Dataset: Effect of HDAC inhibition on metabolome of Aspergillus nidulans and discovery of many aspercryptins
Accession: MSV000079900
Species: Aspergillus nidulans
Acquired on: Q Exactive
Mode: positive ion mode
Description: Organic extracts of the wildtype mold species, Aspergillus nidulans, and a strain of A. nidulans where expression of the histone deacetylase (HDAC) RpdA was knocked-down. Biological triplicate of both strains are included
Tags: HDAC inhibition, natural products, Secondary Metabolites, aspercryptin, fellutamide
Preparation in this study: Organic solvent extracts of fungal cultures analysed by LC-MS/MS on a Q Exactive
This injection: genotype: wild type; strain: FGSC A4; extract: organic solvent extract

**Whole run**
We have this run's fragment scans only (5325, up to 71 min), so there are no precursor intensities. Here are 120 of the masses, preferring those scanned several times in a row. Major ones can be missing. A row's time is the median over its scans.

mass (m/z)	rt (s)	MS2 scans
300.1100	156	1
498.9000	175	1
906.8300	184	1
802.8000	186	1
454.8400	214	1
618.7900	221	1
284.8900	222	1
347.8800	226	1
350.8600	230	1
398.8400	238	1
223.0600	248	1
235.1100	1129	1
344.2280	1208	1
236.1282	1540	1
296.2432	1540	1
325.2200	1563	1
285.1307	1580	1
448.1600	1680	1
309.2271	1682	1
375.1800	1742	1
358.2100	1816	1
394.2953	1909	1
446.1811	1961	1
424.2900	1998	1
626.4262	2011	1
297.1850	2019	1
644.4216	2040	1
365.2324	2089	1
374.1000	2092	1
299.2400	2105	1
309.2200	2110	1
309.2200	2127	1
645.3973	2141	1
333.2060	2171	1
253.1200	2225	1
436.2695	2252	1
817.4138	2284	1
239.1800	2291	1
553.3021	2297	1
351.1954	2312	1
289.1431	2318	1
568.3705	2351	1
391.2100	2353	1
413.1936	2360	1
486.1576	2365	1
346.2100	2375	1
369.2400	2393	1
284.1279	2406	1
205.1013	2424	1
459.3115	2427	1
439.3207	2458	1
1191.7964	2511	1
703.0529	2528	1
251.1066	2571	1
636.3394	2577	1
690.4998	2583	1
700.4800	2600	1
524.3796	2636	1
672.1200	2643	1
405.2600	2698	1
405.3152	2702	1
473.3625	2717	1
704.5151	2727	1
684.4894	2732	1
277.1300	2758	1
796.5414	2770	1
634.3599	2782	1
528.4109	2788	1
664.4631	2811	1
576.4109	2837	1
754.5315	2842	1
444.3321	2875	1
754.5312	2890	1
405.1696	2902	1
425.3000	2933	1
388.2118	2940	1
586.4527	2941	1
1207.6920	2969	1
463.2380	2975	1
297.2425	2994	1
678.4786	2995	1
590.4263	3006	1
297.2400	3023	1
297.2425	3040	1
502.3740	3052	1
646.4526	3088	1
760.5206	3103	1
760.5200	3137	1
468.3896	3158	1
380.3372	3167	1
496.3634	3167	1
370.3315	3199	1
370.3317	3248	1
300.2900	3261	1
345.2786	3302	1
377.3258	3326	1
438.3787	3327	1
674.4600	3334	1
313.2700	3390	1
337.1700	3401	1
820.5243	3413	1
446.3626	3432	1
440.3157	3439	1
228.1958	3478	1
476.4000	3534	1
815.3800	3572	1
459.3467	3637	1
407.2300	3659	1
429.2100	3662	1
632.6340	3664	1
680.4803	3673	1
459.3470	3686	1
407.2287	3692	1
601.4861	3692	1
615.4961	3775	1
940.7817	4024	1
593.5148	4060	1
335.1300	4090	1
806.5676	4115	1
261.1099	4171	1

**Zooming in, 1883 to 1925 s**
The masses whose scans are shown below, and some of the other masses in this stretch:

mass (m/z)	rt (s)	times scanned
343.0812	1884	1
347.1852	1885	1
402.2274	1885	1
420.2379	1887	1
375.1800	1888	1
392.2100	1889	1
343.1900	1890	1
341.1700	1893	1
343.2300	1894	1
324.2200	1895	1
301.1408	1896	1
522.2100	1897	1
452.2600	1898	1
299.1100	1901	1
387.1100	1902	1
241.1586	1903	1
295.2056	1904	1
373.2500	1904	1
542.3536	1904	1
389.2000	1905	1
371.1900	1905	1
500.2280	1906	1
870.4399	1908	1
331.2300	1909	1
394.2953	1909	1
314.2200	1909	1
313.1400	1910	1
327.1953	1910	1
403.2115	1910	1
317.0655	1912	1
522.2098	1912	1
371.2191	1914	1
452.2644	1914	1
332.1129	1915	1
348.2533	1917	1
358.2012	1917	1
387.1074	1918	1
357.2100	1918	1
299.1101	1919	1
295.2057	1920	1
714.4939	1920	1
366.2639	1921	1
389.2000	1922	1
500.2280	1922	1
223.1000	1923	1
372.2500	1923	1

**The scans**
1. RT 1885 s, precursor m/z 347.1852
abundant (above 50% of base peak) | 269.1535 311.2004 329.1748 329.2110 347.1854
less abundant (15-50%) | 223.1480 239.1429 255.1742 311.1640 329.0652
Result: Ion formula C20H27O5+; adduct and structure open.
Assigned peaks: 347.1854 C20H27O5+ precursor; 329.1748 C20H25O4+ loss of H2O; 311.1640 C20H23O3+ loss of 2 H2O; 269.1535 C18H21O2+ loss of C2H6O3; 255.1742 C18H23O+ loss of C2H4O4; 239.1429 C17H19O+; 223.1480 C17H19+

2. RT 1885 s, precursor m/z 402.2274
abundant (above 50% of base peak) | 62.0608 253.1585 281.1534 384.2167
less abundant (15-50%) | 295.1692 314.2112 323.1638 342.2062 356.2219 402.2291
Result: Ion formula C23H32NO5+; adduct and structure open.
Assigned peaks: 402.2291 C23H32NO5+ precursor; 384.2167 C23H30NO4+ loss of H2O; 356.2219 C22H30NO3+ loss of CH2O2; 342.2062 C21H28NO3+ loss of C2H4O2; 323.1638 C21H23O3+; 314.2112 C20H28NO2+ loss of C3H4O3; 295.1692 C20H23O2+; 281.1534 C19H21O2+; 253.1585 C18H21O+; 62.0608 C2H8NO+

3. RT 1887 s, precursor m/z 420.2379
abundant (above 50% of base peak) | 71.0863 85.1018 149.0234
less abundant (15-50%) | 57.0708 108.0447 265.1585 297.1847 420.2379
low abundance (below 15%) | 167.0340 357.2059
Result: Tentative composition C23H34NO6+. This scan alone may not settle the call.
Assigned peaks: 420.2379 C23H34NO6+ precursor; 357.2059 C22H29O4+ loss of CH5NO2; 297.1847 C20H25O2+; 167.0340 C8H7O4+; 149.0234 C8H5O3+; 85.1018 C6H13+; 71.0863 C5H11+; 57.0708 C4H9+

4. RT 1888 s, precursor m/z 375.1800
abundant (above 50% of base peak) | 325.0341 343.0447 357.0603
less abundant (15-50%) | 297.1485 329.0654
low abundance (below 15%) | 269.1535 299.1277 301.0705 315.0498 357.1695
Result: Ion C21H27O6+, likely [M+H]+ of C21H26O6; structure open. Much of the strong signal is not assigned to this ion.

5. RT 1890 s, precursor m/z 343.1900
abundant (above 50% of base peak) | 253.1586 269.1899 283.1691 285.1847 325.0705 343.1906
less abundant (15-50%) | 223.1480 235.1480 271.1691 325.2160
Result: Ion formula C21H27O4+; adduct and structure open.
Assigned peaks: 343.1906 C21H27O4+ precursor; 285.1847 C19H25O2+ loss of C2H2O2; 283.1691 C19H23O2+ loss of C2H4O2; 271.1691 C18H23O2+ loss of C3H4O2; 269.1899 C19H25O+ loss of C2H2O3; 253.1586 C18H21O+ loss of C3H6O3; 235.1480 C18H19+; 223.1480 C17H19+

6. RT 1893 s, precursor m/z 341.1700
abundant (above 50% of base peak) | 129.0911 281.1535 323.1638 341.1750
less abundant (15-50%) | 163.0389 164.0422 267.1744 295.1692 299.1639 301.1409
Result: Fragments with one fitting formula: 129.0911 C7H13O2+. No formula scored well. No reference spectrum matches.

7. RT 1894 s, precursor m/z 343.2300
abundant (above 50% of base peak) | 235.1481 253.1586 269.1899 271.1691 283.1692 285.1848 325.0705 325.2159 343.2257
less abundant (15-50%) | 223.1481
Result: No formula scored well. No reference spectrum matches.

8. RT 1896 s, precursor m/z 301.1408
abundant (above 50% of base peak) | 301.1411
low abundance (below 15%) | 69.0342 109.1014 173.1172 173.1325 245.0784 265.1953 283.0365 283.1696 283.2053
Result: Tentative composition C16H22NaO4+.
Assigned peaks: 301.1411 C16H22NaO4+ precursor; 245.0784 C12H14NaO4+ loss of C4H8; 173.1325 C13H17+; 173.1172 C9H17O3+; 109.1014 C8H13+; 69.0342 C4H5O+

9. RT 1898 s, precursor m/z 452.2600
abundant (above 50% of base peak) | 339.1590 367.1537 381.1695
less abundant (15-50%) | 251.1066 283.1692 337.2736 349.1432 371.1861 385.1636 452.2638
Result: No formula scored well. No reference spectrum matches.

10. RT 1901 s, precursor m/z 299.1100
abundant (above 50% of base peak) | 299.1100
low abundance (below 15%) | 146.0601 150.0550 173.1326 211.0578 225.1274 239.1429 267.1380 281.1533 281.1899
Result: Likely calcium adduct ion: CaC12H23N2O2S+.

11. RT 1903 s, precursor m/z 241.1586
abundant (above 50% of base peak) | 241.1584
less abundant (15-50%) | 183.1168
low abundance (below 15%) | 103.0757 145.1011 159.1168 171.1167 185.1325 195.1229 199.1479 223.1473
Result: Ion formula C17H21O+; adduct and structure open.
Assigned peaks: 241.1584 C17H21O+ precursor; 199.1479 C15H19+ loss of C2H2O; 185.1325 C14H17+ loss of C3H4O; 183.1168 C14H15+ loss of C3H6O; 171.1167 C13H15+ loss of C4H6O; 159.1168 C12H15+ loss of C5H6O; 145.1011 C11H13+ loss of C6H8O

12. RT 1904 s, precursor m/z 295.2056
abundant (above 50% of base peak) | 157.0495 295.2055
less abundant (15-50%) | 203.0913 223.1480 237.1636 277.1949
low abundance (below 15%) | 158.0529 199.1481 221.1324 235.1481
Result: Tentative composition C21H27O+.

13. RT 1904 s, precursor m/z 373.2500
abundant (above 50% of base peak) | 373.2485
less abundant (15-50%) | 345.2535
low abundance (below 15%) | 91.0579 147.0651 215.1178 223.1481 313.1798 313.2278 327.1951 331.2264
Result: No formula scored well. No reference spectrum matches.

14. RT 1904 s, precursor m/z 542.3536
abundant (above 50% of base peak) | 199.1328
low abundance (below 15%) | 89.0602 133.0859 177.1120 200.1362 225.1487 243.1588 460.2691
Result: Ion C25H52NO11+, likely [M+NH4]+ of C25H48O11; structure open.
Assigned peaks: 243.1588 C13H23O4+; 199.1328 C11H19O3+; 133.0859 C6H13O3+; 89.0602 C4H9O2+

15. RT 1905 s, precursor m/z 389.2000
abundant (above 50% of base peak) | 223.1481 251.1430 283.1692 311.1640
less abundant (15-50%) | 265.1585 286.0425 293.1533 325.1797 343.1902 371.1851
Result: No formula scored well. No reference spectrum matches.

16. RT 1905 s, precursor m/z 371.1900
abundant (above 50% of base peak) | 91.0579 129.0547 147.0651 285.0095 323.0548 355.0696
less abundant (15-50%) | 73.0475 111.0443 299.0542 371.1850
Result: Likely metal adduct ion.

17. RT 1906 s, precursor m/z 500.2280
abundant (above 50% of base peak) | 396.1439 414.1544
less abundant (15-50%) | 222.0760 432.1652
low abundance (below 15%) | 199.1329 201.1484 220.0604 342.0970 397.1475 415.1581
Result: Ion C27H34NO8+, likely [M+H]+ of C27H33NO8; structure open.
Assigned peaks: 432.1652 C22H26NO8+ loss of C5H8; 414.1544 C22H24NO7+ loss of C5H10O; 396.1439 C22H22NO6+; 342.0970 C18H16NO6+; 222.0760 C11H12NO4+; 220.0604 C11H10NO4+; 201.1484 C11H21O3+; 199.1329 C11H19O3+

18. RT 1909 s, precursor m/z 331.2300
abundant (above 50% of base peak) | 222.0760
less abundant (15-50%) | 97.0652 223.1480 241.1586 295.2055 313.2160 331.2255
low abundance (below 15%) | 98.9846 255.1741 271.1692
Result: Fragments with one fitting formula: 97.0652 C6H9O+. No formula scored well. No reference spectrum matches.

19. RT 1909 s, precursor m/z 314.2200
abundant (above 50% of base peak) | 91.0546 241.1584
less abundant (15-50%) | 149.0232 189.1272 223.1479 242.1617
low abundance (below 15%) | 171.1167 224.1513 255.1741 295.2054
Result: Fragments with one fitting formula: 91.0546 C7H7+. No formula scored well. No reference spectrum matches.

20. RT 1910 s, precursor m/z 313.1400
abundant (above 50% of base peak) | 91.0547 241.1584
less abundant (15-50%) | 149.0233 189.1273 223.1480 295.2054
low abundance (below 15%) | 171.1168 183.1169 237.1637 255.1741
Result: Fragments with one fitting formula: 171.1168 C13H15+, 91.0547 C7H7+. No formula scored well. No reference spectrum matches.

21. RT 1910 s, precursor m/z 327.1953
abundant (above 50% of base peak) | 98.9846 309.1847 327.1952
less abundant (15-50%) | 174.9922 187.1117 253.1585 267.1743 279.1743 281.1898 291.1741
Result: Tentative composition C21H27O3+.
Assigned peaks: 327.1952 C21H27O3+ precursor; 309.1847 C21H25O2+ loss of H2O; 291.1741 C21H23O+ loss of 2 H2O; 281.1898 C20H25O+ loss of CH2O2; 279.1743 C20H23O+ loss of CH4O2; 267.1743 C19H23O+ loss of C2H4O2; 253.1585 C18H21O+ loss of C3H6O2; 187.1117 C13H15O+

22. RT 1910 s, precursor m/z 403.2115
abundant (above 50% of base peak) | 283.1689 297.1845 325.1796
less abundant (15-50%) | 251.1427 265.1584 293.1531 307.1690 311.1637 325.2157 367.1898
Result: Ion formula C23H31O6+; adduct and structure open.

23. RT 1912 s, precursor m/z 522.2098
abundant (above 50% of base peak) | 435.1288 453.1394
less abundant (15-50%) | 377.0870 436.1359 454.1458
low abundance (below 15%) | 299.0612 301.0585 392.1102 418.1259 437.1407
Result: Tentative composition C27H33NNaO8+.
Assigned peaks: 453.1394 C22H24NNaO8+•; 435.1288 C22H22NNaO7+•; 418.1259 C22H21NNaO6+; 392.1102 C20H19NNaO6+; 377.0870 C19H16NNaO6+•

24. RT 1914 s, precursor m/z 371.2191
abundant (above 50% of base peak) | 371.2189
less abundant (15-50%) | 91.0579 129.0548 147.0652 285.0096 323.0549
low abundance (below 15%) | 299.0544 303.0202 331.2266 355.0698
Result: Ion C21H32NaO4+, likely [M+Na]+ of C21H32O4; structure open.

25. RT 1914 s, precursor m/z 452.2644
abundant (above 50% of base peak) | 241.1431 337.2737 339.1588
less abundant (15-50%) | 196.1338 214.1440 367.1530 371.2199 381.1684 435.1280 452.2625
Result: Tentative composition C24H38NO7+.

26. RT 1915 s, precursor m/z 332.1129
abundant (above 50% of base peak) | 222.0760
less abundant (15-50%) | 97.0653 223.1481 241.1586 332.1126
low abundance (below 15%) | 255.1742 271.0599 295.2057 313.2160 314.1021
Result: Ion C17H18NO6+, likely [M+H]+ of C17H17NO6; structure open.
Assigned peaks: 332.1126 C17H18NO6+ precursor; 314.1021 C17H16NO5+ loss of H2O; 271.0599 C15H11O5+ loss of C2H7NO; 222.0760 C11H12NO4+; 97.0653 C6H9O+

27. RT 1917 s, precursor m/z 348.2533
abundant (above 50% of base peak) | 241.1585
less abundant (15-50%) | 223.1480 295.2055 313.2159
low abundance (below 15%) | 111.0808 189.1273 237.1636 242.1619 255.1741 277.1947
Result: Ion C21H34NO3+, likely [M+NH4]+ of C21H30O3; structure open. Much of the strong signal is not assigned to this ion.

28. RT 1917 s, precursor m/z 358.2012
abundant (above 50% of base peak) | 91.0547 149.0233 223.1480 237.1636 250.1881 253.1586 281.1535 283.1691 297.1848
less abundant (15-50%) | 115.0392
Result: Tentative composition C21H28NO4+.
Assigned peaks: 297.1848 C20H25O2+ loss of CH3NO2; 283.1691 C19H23O2+ loss of C2H5NO2; 281.1535 C19H21O2+ loss of C2H7NO2; 253.1586 C18H21O+; 237.1636 C18H21+; 223.1480 C17H19+; 149.0233 C8H5O3+; 115.0392 C5H7O3+; 91.0547 C7H7+

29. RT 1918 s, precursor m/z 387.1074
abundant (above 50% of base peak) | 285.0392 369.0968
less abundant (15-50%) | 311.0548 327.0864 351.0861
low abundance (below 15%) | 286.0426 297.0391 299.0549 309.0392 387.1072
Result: Ion C20H19O8+, likely [M+H]+ of C20H18O8; structure open. Class: Anthracenes.
Assigned peaks: 387.1072 C20H19O8+ precursor; 369.0968 C20H17O7+ loss of H2O; 351.0861 C20H15O6+ loss of 2 H2O; 327.0864 C18H15O6+ loss of C2H4O2; 311.0548 C17H11O6+ loss of C3H8O2; 309.0392 C17H9O6+; 299.0549 C16H11O6+ loss of C4H8O2; 297.0391 C16H9O6+ loss of C4H10O2; 285.0392 C15H9O6+
Possible structures for C20H18O8 [M+H]+ (probability): versicolorone, CC(=O)CCC(CO)c1c(O)cc2c(c1O)C(=O)c1c(O)cc(O)cc1C2=O, p=0.19; CC1(O)CCC(c2c(O)cc3c(c2O)C(=O)c2c(O)cc(O)cc2C3=O)CO1, p=0.08; CC(=O)CCCC(O)c1c(O)cc2c(c1O)C(=O)c1c(O)cc(O)cc1C2=O, p=0.07; other, p=0.66

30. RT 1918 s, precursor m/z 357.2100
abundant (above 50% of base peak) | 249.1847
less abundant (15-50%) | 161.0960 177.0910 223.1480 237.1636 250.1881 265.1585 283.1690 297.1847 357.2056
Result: No formula scored well. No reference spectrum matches.

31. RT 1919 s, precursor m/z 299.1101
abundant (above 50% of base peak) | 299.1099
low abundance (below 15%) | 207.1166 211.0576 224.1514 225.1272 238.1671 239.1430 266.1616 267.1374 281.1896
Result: Likely calcium adduct ion: CaC12H23N2O2S+.

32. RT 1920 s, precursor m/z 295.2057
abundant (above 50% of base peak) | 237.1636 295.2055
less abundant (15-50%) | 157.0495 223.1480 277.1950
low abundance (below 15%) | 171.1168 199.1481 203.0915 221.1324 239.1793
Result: Tentative composition C21H27O+.
Assigned peaks: 295.2055 C21H27O+ precursor; 277.1950 C21H25+ loss of H2O; 239.1793 C18H23+ loss of C3H4O; 237.1636 C18H21+ loss of C3H6O; 223.1480 C17H19+ loss of C4H8O; 221.1324 C17H17+ loss of C4H10O; 199.1481 C15H19+ loss of C6H8O; 171.1168 C13H15+
Possible structures for C21H26O [M+H]+ (probability): CC1CC=C2C3=C(CCC21C)C1(C)CCC(=O)C=C1C1CC31, p=0.18; CC1CC=C2C3=C(CCC21)C1(C)CCC(=O)C=C1C1(CC1)C3, p=0.07; other, p=0.75

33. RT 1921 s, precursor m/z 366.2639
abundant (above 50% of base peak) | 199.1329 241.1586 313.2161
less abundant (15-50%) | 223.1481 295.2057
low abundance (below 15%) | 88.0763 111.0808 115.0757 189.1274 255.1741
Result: Ion C21H36NO4+, likely [M+NH4]+ of C21H32O4; structure open.
Assigned peaks: 313.2161 C21H29O2+ loss of 2 H2O + NH3; 295.2057 C21H27O+; 255.1741 C18H23O+; 199.1329 C11H19O3+; 189.1274 C13H17O+; 115.0757 C6H11O2+; 111.0808 C7H11O+

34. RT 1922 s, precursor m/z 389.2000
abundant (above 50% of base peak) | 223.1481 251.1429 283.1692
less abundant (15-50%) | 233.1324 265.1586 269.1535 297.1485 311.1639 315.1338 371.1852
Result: No formula scored well. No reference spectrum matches.

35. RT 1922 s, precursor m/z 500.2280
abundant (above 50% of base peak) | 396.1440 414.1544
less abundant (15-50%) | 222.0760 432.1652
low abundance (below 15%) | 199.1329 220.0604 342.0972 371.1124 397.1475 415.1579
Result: Ion C27H34NO8+, likely [M+H]+ of C27H33NO8; structure open.
Assigned peaks: 432.1652 C22H26NO8+ loss of C5H8; 414.1544 C22H24NO7+ loss of C5H10O; 396.1440 C22H22NO6+; 371.1124 C20H19O7+; 342.0972 C18H16NO6+; 222.0760 C11H12NO4+; 220.0604 C11H10NO4+

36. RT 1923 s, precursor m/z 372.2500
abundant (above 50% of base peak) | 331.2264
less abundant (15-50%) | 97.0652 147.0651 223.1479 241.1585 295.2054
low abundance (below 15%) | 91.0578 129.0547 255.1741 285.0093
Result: Fragments with one fitting formula: 129.0547 C6H9O3+, 97.0652 C6H9O+. No formula scored well. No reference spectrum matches.

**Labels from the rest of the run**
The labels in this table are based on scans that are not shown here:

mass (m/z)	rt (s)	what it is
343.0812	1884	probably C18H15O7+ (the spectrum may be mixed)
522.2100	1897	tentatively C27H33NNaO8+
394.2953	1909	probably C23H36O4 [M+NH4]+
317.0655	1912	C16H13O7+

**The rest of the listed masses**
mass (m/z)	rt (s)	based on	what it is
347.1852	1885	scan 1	C20H27O5+
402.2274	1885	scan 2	C23H32NO5+
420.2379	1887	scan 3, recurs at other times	tentatively C23H34NO6+ (perhaps background, or a peak's tail)
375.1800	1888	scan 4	probably C21H26O6 [M+H]+ (the spectrum may be mixed)
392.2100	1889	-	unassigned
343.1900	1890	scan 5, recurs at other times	C21H27O4+ (perhaps background, or a peak's tail)
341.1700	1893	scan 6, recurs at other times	unassigned (perhaps background, or a peak's tail)
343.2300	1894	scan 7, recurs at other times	unassigned (perhaps background, or a peak's tail)
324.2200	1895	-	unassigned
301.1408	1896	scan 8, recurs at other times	tentatively C16H22NaO4+ (perhaps background, or a peak's tail)
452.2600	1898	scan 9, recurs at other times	unassigned (perhaps background, or a peak's tail)
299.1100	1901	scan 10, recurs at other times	probably a calcium adduct ion (perhaps background, or a peak's tail)
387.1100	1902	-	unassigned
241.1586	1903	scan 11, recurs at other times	C17H21O+ (perhaps background, or a peak's tail)
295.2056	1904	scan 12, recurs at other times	tentatively C21H27O+ (perhaps background, or a peak's tail)
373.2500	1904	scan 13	unassigned
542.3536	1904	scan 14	probably C25H48O11 [M+NH4]+
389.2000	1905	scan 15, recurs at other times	unassigned (perhaps background, or a peak's tail)
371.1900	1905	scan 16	probably a metal adduct ion
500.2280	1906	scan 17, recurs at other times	probably C27H33NO8 [M+H]+ (perhaps background, or a peak's tail)
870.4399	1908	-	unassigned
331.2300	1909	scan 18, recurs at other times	unassigned (perhaps background, or a peak's tail)
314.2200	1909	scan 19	unassigned
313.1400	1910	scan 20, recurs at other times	unassigned (perhaps background, or a peak's tail)
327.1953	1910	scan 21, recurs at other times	tentatively C21H27O3+ (perhaps background, or a peak's tail)
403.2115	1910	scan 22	probably C23H31O6+
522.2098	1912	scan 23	tentatively C27H33NNaO8+
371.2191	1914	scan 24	probably C21H32O4 [M+Na]+
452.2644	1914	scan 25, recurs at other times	tentatively C24H38NO7+ (perhaps background, or a peak's tail)
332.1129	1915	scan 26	probably C17H17NO6 [M+H]+
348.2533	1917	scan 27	probably C21H30O3 [M+NH4]+ (the spectrum may be mixed)
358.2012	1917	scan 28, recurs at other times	tentatively C21H28NO4+ (perhaps background, or a peak's tail)
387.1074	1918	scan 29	probably C20H18O8 [M+H]+
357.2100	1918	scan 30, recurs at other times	unassigned (perhaps background, or a peak's tail)
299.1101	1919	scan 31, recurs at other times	probably a calcium adduct ion (perhaps background, or a peak's tail)
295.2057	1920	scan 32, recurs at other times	tentatively C21H27O+ (perhaps background, or a peak's tail)
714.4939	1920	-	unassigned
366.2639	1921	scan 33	probably C21H32O4 [M+NH4]+
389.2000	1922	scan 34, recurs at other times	unassigned (perhaps background, or a peak's tail)
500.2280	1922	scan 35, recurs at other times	probably C27H33NO8 [M+H]+ (perhaps background, or a peak's tail)
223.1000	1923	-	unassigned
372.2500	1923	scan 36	unassigned